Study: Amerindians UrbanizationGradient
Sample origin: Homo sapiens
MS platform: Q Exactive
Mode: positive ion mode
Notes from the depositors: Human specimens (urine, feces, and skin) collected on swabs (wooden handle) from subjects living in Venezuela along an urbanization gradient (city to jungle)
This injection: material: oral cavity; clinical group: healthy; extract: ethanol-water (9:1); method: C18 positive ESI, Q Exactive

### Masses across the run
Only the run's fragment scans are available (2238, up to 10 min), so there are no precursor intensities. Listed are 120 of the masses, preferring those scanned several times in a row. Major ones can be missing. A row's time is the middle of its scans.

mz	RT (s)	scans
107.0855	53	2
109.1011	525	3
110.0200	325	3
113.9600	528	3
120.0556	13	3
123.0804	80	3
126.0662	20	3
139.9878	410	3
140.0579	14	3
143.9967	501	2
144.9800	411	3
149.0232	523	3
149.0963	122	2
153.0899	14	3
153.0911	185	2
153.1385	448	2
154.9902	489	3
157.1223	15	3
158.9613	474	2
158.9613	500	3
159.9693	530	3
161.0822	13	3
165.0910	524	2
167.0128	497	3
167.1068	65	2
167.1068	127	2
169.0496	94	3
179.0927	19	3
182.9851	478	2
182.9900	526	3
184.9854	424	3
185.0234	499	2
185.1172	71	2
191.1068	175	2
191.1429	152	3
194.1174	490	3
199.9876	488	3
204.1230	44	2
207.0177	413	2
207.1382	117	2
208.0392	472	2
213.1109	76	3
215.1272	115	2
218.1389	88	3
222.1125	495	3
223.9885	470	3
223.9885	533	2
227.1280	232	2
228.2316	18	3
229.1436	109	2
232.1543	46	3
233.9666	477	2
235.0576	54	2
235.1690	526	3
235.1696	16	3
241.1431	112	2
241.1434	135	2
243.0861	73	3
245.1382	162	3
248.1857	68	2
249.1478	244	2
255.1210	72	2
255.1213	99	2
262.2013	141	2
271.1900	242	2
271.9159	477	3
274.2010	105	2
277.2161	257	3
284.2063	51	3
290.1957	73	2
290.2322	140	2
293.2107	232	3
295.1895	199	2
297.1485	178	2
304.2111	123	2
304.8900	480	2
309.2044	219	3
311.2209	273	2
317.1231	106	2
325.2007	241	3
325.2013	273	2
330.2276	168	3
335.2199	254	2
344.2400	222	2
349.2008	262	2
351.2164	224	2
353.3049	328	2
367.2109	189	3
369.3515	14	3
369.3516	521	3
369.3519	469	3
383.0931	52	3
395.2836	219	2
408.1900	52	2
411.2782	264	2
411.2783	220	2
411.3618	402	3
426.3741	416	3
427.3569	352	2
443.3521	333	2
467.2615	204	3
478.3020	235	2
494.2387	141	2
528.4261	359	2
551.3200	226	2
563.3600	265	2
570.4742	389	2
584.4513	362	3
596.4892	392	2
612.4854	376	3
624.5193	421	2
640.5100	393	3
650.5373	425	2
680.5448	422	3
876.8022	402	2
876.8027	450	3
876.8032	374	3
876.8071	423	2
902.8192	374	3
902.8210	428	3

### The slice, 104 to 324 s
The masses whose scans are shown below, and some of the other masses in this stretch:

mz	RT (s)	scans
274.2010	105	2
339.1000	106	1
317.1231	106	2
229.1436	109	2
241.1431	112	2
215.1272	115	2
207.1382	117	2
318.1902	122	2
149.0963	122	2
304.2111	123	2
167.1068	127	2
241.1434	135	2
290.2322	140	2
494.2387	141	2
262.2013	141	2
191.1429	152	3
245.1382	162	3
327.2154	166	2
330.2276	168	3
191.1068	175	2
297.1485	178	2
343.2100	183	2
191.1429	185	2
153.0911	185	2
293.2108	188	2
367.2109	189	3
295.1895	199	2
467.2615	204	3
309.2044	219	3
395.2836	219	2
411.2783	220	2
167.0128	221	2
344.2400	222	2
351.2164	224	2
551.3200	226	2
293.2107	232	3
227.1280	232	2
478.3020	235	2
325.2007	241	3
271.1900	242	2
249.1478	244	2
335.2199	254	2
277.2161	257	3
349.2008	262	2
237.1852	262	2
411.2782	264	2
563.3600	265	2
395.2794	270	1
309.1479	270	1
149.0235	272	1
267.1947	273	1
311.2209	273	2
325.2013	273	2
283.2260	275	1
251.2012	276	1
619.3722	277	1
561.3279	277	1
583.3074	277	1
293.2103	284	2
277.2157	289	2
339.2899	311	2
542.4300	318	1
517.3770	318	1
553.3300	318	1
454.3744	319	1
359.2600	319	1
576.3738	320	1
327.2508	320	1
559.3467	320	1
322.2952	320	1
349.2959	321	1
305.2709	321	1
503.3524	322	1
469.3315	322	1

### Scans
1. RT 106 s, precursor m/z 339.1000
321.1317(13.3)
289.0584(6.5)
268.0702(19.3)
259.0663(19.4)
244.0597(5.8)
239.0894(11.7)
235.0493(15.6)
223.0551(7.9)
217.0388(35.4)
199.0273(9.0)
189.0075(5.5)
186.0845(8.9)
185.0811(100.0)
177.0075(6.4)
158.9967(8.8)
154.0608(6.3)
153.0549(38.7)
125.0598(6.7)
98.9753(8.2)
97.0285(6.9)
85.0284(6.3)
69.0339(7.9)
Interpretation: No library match. Formula: undetermined. By mass alone: 153.0549 C8H9O3+, 125.0598 C7H9O2+, 97.0285 C5H5O2+, 85.0284 C4H5O2+, 69.0339 C4H5O+.

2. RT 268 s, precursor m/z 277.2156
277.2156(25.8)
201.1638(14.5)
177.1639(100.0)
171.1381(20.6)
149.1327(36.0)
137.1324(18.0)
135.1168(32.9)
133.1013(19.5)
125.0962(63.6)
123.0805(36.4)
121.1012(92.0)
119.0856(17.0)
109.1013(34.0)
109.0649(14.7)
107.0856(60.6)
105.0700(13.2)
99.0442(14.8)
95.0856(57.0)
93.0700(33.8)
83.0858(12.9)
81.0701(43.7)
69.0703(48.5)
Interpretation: The ion is C18H29O2+. Estimated probability 1.00. Class: Prenol lipids.
Peaks:
  277.2156 C18H29O2+ (precursor)
  201.1638 C15H21+
  177.1639 C13H21+
  171.1381 C10H19O2+
  149.1327 C11H17+
  137.1324 C10H17+
  119.0856 C9H11+
  109.1013 C8H13+
  109.0649 C7H9O+
  107.0856 C8H11+
  105.0700 C8H9+
  99.0442 C5H7O2+
  95.0856 C7H11+
  93.0700 C7H9+
  83.0858 C6H11+
  81.0701 C6H9+
  69.0703 C5H9+

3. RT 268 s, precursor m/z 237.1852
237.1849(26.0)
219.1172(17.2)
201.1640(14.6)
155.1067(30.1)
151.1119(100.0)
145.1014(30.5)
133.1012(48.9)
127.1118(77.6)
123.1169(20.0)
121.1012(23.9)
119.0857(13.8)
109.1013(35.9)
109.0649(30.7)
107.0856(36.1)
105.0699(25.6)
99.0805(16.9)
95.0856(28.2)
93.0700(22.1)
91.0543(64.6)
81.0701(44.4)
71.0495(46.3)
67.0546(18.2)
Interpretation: The ion is C15H25O2+. Estimated probability 1.00.
Peaks:
  237.1849 C15H25O2+ (precursor)
  201.1640 C15H21+
  155.1067 C9H15O2+
  151.1119 C10H15O+
  127.1118 C8H15O+
  123.1169 C9H15+
  119.0857 C9H11+
  109.1013 C8H13+
  109.0649 C7H9O+
  107.0856 C8H11+
  105.0699 C8H9+
  99.0805 C6H11O+
  95.0856 C7H11+
  93.0700 C7H9+
  91.0543 C7H7+
  81.0701 C6H9+
  71.0495 C4H7O+
  67.0546 C5H7+

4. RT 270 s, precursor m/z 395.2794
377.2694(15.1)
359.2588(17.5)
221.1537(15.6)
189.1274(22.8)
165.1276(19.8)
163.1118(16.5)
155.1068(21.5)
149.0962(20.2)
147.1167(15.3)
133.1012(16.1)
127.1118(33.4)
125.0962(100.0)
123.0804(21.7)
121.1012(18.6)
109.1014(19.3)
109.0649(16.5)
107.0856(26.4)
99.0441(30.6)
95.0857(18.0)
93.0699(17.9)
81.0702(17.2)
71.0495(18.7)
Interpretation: The ion is C23H39O5+. Estimated probability 0.98.
Peaks:
  377.2694 C23H37O4+
  359.2588 C23H35O3+
  221.1537 C14H21O2+
  189.1274 C13H17O+
  165.1276 C11H17O+
  163.1118 C11H15O+
  155.1068 C9H15O2+
  149.0962 C10H13O+
  147.1167 C11H15+
  127.1118 C8H15O+
  109.1014 C8H13+
  109.0649 C7H9O+
  107.0856 C8H11+
  99.0441 C5H7O2+
  95.0857 C7H11+
  93.0699 C7H9+
  81.0702 C6H9+
  71.0495 C4H7O+

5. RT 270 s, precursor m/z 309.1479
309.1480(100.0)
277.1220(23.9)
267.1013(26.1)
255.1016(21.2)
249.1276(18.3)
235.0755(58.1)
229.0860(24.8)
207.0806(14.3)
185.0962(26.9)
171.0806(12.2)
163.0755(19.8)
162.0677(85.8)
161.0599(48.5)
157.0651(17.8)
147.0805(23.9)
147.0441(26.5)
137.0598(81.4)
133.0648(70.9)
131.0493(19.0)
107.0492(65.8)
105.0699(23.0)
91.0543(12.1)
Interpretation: The ion is C20H21O3+. Estimated probability 0.98.
Peaks:
  309.1480 C20H21O3+ (precursor)
  277.1220 C19H17O2+
  267.1013 C17H15O3+
  255.1016 C16H15O3+
  249.1276 C18H17O+
  235.0755 C16H11O2+
  229.0860 C14H13O3+
  207.0806 C15H11O+
  185.0962 C13H13O+
  171.0806 C12H11O+
  163.0755 C10H11O2+
  162.0677 C10H10O2+•
  161.0599 C10H9O2+
  157.0651 C11H9O+
  147.0805 C10H11O+
  147.0441 C9H7O2+
  137.0598 C8H9O2+
  133.0648 C9H9O+
  131.0493 C9H7O+
  107.0492 C7H7O+
  105.0699 C8H9+
  91.0543 C7H7+

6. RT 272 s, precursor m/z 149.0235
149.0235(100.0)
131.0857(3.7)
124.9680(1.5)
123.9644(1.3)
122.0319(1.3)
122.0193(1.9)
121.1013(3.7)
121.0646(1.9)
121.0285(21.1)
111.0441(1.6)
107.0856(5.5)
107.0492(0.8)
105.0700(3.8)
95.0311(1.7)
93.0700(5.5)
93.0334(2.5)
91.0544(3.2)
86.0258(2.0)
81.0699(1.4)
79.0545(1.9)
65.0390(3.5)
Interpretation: The ion is C8H5O3+. Estimated probability 0.99.
Peaks:
  149.0235 C8H5O3+ (precursor)
  121.0285 C7H5O2+
  93.0334 C6H5O+
  65.0390 C5H5+

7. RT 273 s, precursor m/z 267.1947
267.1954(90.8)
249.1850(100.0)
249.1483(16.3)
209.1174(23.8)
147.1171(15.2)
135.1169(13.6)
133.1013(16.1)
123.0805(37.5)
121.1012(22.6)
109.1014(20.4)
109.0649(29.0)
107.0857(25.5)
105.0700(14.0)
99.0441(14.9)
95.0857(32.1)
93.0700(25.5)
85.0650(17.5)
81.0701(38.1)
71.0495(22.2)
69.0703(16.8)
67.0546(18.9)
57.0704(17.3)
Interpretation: C16H27O3+; most likely C16H26O3 as [M+H]+. No structure assigned. Estimated probability 0.80.
Peaks:
  267.1954 C16H27O3+ (precursor)
  249.1850 C16H25O2+
  209.1174 C12H17O3+
  147.1171 C11H15+
  109.1014 C8H13+
  109.0649 C7H9O+
  107.0857 C8H11+
  105.0700 C8H9+
  99.0441 C5H7O2+
  95.0857 C7H11+
  93.0700 C7H9+
  85.0650 C5H9O+
  81.0701 C6H9+
  71.0495 C4H7O+
  69.0703 C5H9+
  67.0546 C5H7+
  57.0704 C4H9+
Chance of each structure for C16H26O3 [M+H]+:
  0.24 9-(5-propylfuran-2-yl)nonanoic acid, CCCc1ccc(CCCCCCCCC(=O)O)o1
  0.13 5-Butyl-2-furanoctanoic acid, CCCCc1ccc(CCCCCCCC(=O)O)o1
  0.63 other

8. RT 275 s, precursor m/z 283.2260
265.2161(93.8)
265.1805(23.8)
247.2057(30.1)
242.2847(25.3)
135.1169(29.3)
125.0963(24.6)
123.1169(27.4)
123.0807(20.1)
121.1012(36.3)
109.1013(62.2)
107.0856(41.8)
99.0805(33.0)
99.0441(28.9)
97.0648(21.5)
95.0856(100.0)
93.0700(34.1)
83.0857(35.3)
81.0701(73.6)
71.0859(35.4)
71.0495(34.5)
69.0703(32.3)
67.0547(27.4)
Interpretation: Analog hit: FA 18:2;O | [M+H]+ | delta -14.0157 | -CH2. So [M+H]+ of C17H30O3. The scaffold is a hypothesis.
Peaks:
  265.2161 C17H29O2+
  247.2057 C17H27O+
  123.1169 C9H15+
  109.1013 C8H13+
  107.0856 C8H11+
  99.0805 C6H11O+
  97.0648 C6H9O+
  95.0856 C7H11+
  93.0700 C7H9+
  83.0857 C6H11+
  81.0701 C6H9+
  71.0859 C5H11+
  71.0495 C4H7O+
  69.0703 C5H9+
  67.0547 C5H7+

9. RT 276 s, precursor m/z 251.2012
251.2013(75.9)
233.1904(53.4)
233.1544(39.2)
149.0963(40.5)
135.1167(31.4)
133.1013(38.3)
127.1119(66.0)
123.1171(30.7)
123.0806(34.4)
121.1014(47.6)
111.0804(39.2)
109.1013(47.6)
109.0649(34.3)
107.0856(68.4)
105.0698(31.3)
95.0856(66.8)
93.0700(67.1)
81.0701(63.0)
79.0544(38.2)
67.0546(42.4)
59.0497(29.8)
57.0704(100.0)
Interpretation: The ion is C16H27O2+. Estimated probability 1.00.
Peaks:
  251.2013 C16H27O2+ (precursor)
  233.1904 C16H25O+
  149.0963 C10H13O+
  127.1119 C8H15O+
  123.1171 C9H15+
  111.0804 C7H11O+
  109.1013 C8H13+
  109.0649 C7H9O+
  107.0856 C8H11+
  105.0698 C8H9+
  95.0856 C7H11+
  93.0700 C7H9+
  81.0701 C6H9+
  79.0544 C6H7+
  67.0546 C5H7+
  59.0497 C3H7O+
  57.0704 C4H9+

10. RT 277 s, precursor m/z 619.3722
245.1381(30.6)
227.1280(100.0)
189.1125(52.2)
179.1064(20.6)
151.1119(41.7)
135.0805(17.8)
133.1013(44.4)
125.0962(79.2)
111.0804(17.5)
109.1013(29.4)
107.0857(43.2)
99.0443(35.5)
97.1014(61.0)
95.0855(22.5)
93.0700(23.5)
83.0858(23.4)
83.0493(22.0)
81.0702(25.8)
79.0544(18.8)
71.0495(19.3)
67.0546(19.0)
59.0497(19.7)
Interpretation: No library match. Formula: undetermined. By mass alone: 151.1119 C10H15O+, 135.0805 C9H11O+, 111.0804 C7H11O+, 109.1013 C8H13+, 107.0857 C8H11+, 99.0443 C5H7O2+, 97.1014 C7H13+, 95.0855 C7H11+, 93.0700 C7H9+, 83.0858 C6H11+, 83.0493 C5H7O+, 81.0702 C6H9+, 79.0544 C6H7+, 71.0495 C4H7O+, 67.0546 C5H7+, 59.0497 C3H7O+.

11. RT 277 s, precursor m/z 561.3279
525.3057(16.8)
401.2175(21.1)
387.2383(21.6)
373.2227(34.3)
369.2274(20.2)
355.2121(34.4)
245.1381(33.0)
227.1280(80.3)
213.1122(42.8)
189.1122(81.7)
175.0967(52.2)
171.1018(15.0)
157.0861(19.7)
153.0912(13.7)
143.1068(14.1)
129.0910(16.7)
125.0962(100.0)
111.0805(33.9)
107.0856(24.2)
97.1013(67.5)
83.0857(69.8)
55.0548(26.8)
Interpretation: Best ion formula, uncertain: C28H49O11+.
Peaks:
  525.3057 C28H45O9+
  401.2175 C20H33O8+
  387.2383 C20H35O7+
  373.2227 C19H33O7+
  369.2274 C20H33O6+
  355.2121 C19H31O6+
  245.1381 C12H21O5+
  227.1280 C12H19O4+
  213.1122 C11H17O4+
  189.1122 C9H17O4+
  175.0967 C8H15O4+
  171.1018 C9H15O3+
  157.0861 C8H13O3+
  153.0912 C9H13O2+
  143.1068 C8H15O2+
  129.0910 C7H13O2+
  111.0805 C7H11O+
  107.0856 C8H11+
  97.1013 C7H13+
  83.0857 C6H11+
  55.0548 C4H7+

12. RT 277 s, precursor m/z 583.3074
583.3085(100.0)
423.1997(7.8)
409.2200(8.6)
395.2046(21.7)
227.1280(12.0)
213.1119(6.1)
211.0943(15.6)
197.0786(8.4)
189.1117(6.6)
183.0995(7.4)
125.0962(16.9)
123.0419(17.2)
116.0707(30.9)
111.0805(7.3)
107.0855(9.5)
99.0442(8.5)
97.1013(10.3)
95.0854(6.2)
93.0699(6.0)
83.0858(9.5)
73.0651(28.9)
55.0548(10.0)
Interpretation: The ion is C28H48NaO11+. Another ion of the same compound would help confirm this. Estimated probability 0.94.
Peaks:
  583.3085 C28H48NaO11+ (precursor)
  423.1997 C20H32NaO8+
  409.2200 C20H34NaO7+
  395.2046 C19H32NaO7+
  227.1280 C12H19O4+
  213.1119 C11H17O4+
  211.0943 C9H16NaO4+
  197.0786 C8H14NaO4+
  189.1117 C9H17O4+
  183.0995 C8H16NaO3+
  123.0419 C5H8NaO2+
  111.0805 C7H11O+
  107.0855 C8H11+
  99.0442 C5H7O2+
  97.1013 C7H13+
  95.0854 C7H11+
  93.0699 C7H9+
  83.0858 C6H11+
  73.0651 C4H9O+
  55.0548 C4H7+

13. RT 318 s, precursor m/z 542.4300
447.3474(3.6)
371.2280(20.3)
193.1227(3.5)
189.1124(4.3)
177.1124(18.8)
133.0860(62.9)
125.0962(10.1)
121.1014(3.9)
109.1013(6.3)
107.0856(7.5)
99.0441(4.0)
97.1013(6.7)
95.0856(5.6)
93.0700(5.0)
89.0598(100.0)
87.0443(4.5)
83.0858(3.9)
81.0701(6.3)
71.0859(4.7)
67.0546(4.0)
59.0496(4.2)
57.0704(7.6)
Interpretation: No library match. Formula: undetermined. By mass alone: 109.1013 C8H13+, 107.0856 C8H11+, 97.1013 C7H13+, 95.0856 C7H11+, 89.0598 C4H9O2+, 81.0701 C6H9+, 57.0704 C4H9+.

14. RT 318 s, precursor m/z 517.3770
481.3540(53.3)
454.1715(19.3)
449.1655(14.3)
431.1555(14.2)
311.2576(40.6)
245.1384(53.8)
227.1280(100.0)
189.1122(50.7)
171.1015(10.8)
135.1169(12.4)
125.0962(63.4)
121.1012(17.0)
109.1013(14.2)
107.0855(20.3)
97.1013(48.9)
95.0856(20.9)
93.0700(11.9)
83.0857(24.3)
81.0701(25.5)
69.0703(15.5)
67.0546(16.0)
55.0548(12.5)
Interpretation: Best ion formula, uncertain: C28H53O8+.
Peaks:
  481.3540 C28H49O6+
  311.2576 C19H35O3+
  245.1384 C12H21O5+
  227.1280 C12H19O4+
  189.1122 C9H17O4+
  171.1015 C9H15O3+
  109.1013 C8H13+
  107.0855 C8H11+
  97.1013 C7H13+
  95.0856 C7H11+
  93.0700 C7H9+
  83.0857 C6H11+
  81.0701 C6H9+
  69.0703 C5H9+
  67.0546 C5H7+
  55.0548 C4H7+

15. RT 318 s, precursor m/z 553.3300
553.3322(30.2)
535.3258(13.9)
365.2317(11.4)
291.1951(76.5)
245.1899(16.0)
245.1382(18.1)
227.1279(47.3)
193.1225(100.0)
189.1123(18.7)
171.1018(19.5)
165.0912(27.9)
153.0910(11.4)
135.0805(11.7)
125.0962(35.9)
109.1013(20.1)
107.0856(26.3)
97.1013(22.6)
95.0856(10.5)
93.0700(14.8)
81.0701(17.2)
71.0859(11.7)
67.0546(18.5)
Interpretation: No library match. Ranked ion formulas (unconfirmed): C37H45O4+ 0.44. By mass alone: 171.1018 C9H15O3+, 135.0805 C9H11O+, 109.1013 C8H13+, 107.0856 C8H11+, 97.1013 C7H13+, 95.0856 C7H11+, 93.0700 C7H9+, 81.0701 C6H9+, 71.0859 C5H11+, 67.0546 C5H7+.

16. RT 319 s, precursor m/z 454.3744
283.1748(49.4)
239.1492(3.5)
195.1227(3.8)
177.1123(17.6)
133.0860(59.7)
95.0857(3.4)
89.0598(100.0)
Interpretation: Tentatively CCCCCCCCCCCOCCOCCOCCOCCOCCOCCO or a related isomer (C23H48O7, [M+NH4]+). Estimated probability 0.64. Class: Organooxygen compounds.
Peaks:
  283.1748 C12H27O7+
  177.1123 C8H17O4+
  89.0598 C4H9O2+

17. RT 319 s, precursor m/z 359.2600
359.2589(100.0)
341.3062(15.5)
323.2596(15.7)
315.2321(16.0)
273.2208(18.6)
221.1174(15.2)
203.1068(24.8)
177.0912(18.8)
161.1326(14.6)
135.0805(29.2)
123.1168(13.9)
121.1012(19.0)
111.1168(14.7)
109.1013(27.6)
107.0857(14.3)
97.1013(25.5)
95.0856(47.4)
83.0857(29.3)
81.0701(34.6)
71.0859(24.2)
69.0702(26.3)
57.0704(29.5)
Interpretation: Best ion formula, uncertain: C23H35O3+. This scan alone may not settle the call. Estimated probability 0.68.
Peaks:
  359.2589 C23H35O3+ (precursor)
  315.2321 C21H31O2+
  273.2208 C19H29O+
  221.1174 C13H17O3+
  203.1068 C13H15O2+
  177.0912 C11H13O2+
  161.1326 C12H17+
  135.0805 C9H11O+
  123.1168 C9H15+
  111.1168 C8H15+
  109.1013 C8H13+
  107.0857 C8H11+
  97.1013 C7H13+
  95.0856 C7H11+
  83.0857 C6H11+
  81.0701 C6H9+
  71.0859 C5H11+
  69.0702 C5H9+
  57.0704 C4H9+

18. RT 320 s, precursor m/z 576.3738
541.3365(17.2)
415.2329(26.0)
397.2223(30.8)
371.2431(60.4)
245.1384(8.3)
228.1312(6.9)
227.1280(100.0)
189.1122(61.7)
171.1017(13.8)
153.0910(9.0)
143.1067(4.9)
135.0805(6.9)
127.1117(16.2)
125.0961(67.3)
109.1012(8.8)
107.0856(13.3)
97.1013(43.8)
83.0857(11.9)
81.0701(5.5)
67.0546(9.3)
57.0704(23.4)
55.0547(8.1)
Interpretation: Best ion formula, uncertain: C29H54NO10+.
Peaks:
  541.3365 C29H49O9+
  415.2329 C21H35O8+
  371.2431 C20H35O6+
  245.1384 C12H21O5+
  227.1280 C12H19O4+
  189.1122 C9H17O4+
  171.1017 C9H15O3+
  153.0910 C9H13O2+
  143.1067 C8H15O2+
  135.0805 C9H11O+
  127.1117 C8H15O+
  109.1012 C8H13+
  107.0856 C8H11+
  97.1013 C7H13+
  83.0857 C6H11+
  81.0701 C6H9+
  67.0546 C5H7+
  57.0704 C4H9+
  55.0547 C4H7+

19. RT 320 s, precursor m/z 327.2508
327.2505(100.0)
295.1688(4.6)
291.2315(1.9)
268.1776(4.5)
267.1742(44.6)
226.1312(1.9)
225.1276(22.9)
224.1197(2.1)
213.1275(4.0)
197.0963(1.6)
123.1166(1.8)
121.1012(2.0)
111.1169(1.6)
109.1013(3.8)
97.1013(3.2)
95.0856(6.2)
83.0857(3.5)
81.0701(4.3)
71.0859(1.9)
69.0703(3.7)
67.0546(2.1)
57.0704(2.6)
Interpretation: Best ion formula, uncertain: C17H36NaO4+. Another ion of the same compound would help confirm this.

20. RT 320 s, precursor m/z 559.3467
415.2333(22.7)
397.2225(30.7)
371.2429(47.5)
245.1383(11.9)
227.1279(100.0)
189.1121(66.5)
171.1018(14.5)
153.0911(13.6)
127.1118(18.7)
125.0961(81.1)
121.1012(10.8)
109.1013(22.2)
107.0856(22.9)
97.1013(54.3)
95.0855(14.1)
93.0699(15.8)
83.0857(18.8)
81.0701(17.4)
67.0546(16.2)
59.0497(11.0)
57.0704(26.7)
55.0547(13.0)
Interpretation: Best ion formula, uncertain: C29H51O10+.
Peaks:
  415.2333 C21H35O8+
  397.2225 C21H33O7+
  371.2429 C20H35O6+
  245.1383 C12H21O5+
  227.1279 C12H19O4+
  189.1121 C9H17O4+
  171.1018 C9H15O3+
  153.0911 C9H13O2+
  127.1118 C8H15O+
  109.1013 C8H13+
  107.0856 C8H11+
  97.1013 C7H13+
  95.0855 C7H11+
  93.0699 C7H9+
  83.0857 C6H11+
  81.0701 C6H9+
  67.0546 C5H7+
  59.0497 C3H7O+
  57.0704 C4H9+
  55.0547 C4H7+

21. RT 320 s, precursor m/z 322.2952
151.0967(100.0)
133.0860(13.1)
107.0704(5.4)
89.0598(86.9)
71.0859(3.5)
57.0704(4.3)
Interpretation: [M+NH4]+ of C17H36O4; probably 2-[2-(2-undecoxyethoxy)ethoxy]ethanol, CCCCCCCCCCCOCCOCCOCCO or a near isomer. Estimated probability 0.71. Class: Organooxygen compounds.
Peaks:
  151.0967 C6H15O4+
  107.0704 C4H11O3+
  57.0704 C4H9+

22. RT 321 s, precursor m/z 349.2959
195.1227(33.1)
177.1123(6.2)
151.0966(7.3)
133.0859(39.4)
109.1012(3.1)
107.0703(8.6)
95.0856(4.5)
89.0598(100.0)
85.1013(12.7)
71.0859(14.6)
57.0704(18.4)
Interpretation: Tentatively 2-[2-[2-(2-undecoxyethoxy)ethoxy]ethoxy]ethanol, CCCCCCCCCCCOCCOCCOCCOCCO or a related isomer (C19H40O5, [M+H]+). Estimated probability 0.53.
Peaks:
  195.1227 C8H19O5+
  151.0966 C6H15O4+
  107.0703 C4H11O3+
  95.0856 C7H11+
  85.1013 C6H13+
  71.0859 C5H11+
  57.0704 C4H9+

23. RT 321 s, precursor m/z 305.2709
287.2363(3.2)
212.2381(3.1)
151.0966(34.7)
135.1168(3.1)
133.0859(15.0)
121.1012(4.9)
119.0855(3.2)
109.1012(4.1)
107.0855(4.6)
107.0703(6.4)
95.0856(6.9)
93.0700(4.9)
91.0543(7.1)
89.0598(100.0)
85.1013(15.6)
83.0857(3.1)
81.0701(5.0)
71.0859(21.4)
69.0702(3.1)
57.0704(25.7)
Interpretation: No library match. Formula: undetermined. By mass alone: 95.0856 C7H11+, 91.0543 C7H7+, 89.0598 C4H9O2+, 85.1013 C6H13+, 81.0701 C6H9+, 71.0859 C5H11+, 57.0704 C4H9+.

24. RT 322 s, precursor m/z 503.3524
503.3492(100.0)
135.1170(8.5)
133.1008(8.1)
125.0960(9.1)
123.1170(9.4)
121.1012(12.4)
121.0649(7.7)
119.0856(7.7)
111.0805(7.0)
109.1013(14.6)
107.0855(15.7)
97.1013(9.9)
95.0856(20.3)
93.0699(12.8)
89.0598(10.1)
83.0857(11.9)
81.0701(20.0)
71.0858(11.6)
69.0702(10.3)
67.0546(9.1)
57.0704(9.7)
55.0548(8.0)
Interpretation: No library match. Formula: undetermined. By mass alone: 123.1170 C9H15+, 121.0649 C8H9O+, 119.0856 C9H11+, 111.0805 C7H11O+, 109.1013 C8H13+, 107.0855 C8H11+, 97.1013 C7H13+, 95.0856 C7H11+, 93.0699 C7H9+, 89.0598 C4H9O2+, 83.0857 C6H11+, 81.0701 C6H9+, 71.0858 C5H11+, 69.0702 C5H9+, 67.0546 C5H7+, 57.0704 C4H9+, 55.0548 C4H7+.

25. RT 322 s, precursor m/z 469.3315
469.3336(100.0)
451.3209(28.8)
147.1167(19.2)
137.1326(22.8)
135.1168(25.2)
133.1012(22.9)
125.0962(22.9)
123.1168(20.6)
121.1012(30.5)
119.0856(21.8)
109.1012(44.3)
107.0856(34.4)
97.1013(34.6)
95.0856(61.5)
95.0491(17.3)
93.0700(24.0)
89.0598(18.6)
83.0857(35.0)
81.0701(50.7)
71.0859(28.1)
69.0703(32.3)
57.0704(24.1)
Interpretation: The ion is C30H45O4+. This scan alone may not settle the call. Estimated probability 0.97.
Peaks:
  469.3336 C30H45O4+ (precursor)
  451.3209 C30H43O3+
  147.1167 C11H15+
  137.1326 C10H17+
  123.1168 C9H15+
  119.0856 C9H11+
  109.1012 C8H13+
  107.0856 C8H11+
  97.1013 C7H13+
  95.0856 C7H11+
  95.0491 C6H7O+
  93.0700 C7H9+
  83.0857 C6H11+
  81.0701 C6H9+
  71.0859 C5H11+
  69.0703 C5H9+
  57.0704 C4H9+

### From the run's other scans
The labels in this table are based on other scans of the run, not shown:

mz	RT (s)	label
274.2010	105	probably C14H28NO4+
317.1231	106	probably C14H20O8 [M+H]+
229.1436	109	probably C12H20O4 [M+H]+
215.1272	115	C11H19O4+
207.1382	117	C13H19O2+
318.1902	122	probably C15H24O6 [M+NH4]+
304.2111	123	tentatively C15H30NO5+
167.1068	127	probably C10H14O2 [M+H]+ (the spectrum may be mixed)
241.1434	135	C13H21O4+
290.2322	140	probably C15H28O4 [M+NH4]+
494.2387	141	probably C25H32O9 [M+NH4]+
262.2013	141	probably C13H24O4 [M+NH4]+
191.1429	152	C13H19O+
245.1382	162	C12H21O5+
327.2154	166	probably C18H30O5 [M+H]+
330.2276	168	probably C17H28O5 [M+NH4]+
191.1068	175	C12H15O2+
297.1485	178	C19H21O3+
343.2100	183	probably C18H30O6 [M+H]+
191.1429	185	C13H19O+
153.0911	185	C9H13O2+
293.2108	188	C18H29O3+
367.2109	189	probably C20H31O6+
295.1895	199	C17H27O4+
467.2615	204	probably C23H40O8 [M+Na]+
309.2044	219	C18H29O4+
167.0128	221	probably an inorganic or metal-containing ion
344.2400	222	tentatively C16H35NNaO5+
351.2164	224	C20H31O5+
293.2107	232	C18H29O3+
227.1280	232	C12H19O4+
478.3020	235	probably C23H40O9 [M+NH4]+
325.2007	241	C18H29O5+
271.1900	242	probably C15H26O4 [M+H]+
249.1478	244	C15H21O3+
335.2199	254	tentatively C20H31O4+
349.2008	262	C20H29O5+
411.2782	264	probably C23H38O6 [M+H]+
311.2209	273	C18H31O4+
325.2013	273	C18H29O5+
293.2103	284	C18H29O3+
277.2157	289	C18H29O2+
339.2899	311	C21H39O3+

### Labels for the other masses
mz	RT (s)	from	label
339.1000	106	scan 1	unknown
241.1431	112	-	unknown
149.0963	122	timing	probably [M+H-H2O]+ of the molecule that gives 167.1068 (C10H14O2)
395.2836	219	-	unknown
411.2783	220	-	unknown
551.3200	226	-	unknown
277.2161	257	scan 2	C18H29O2+
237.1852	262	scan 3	C15H25O2+
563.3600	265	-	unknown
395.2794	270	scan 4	C23H39O5+
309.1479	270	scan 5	C20H21O3+
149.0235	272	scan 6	C8H5O3+
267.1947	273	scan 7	probably C16H26O3 [M+H]+
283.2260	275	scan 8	probably C17H30O3 [M+H]+
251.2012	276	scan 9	C16H27O2+
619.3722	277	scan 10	unknown
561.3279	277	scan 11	tentatively C28H49O11+
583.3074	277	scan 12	probably C28H48NaO11+
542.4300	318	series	probably a PEG-type polymer or detergent, one of a series with steps of C2H4O
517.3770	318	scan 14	tentatively C28H53O8+
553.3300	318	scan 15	unknown
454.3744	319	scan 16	tentatively CCCCCCCCCCCOCCOCCOCCOCCOCCOCCO or an isomer, C23H48O7 [M+NH4]+, usually a lab contaminant
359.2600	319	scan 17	tentatively C23H35O3+
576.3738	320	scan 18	tentatively C29H54NO10+
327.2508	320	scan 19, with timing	probably [M+Na]+ of the molecule that gives 322.2952 (likely 2-[2-(2-undecoxyethoxy)ethoxy]ethanol or an isomer), usually a lab contaminant
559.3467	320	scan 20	tentatively C29H51O10+
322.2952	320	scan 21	likely 2-[2-(2-undecoxyethoxy)ethoxy]ethanol or an isomer, C17H36O4 [M+NH4]+, usually a lab contaminant
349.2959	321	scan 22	tentatively 2-[2-[2-(2-undecoxyethoxy)ethoxy]ethoxy]ethanol or an isomer, C19H40O5 [M+H]+, usually a lab contaminant
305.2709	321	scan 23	unknown
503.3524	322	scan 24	unknown
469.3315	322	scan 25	probably C30H45O4+

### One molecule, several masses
- At 127 s, 2 masses probably come from one molecule, C10H14O2: 167.1068 [M+H]+ and 149.0963 [M+H-H2O]+.
- At 320 s, 2 masses probably come from one molecule, likely 2-[2-(2-undecoxyethoxy)ethoxy]ethanol or an isomer (C17H36O4), usually a lab contaminant: 322.2952 [M+NH4]+ and 327.2508 [M+Na]+.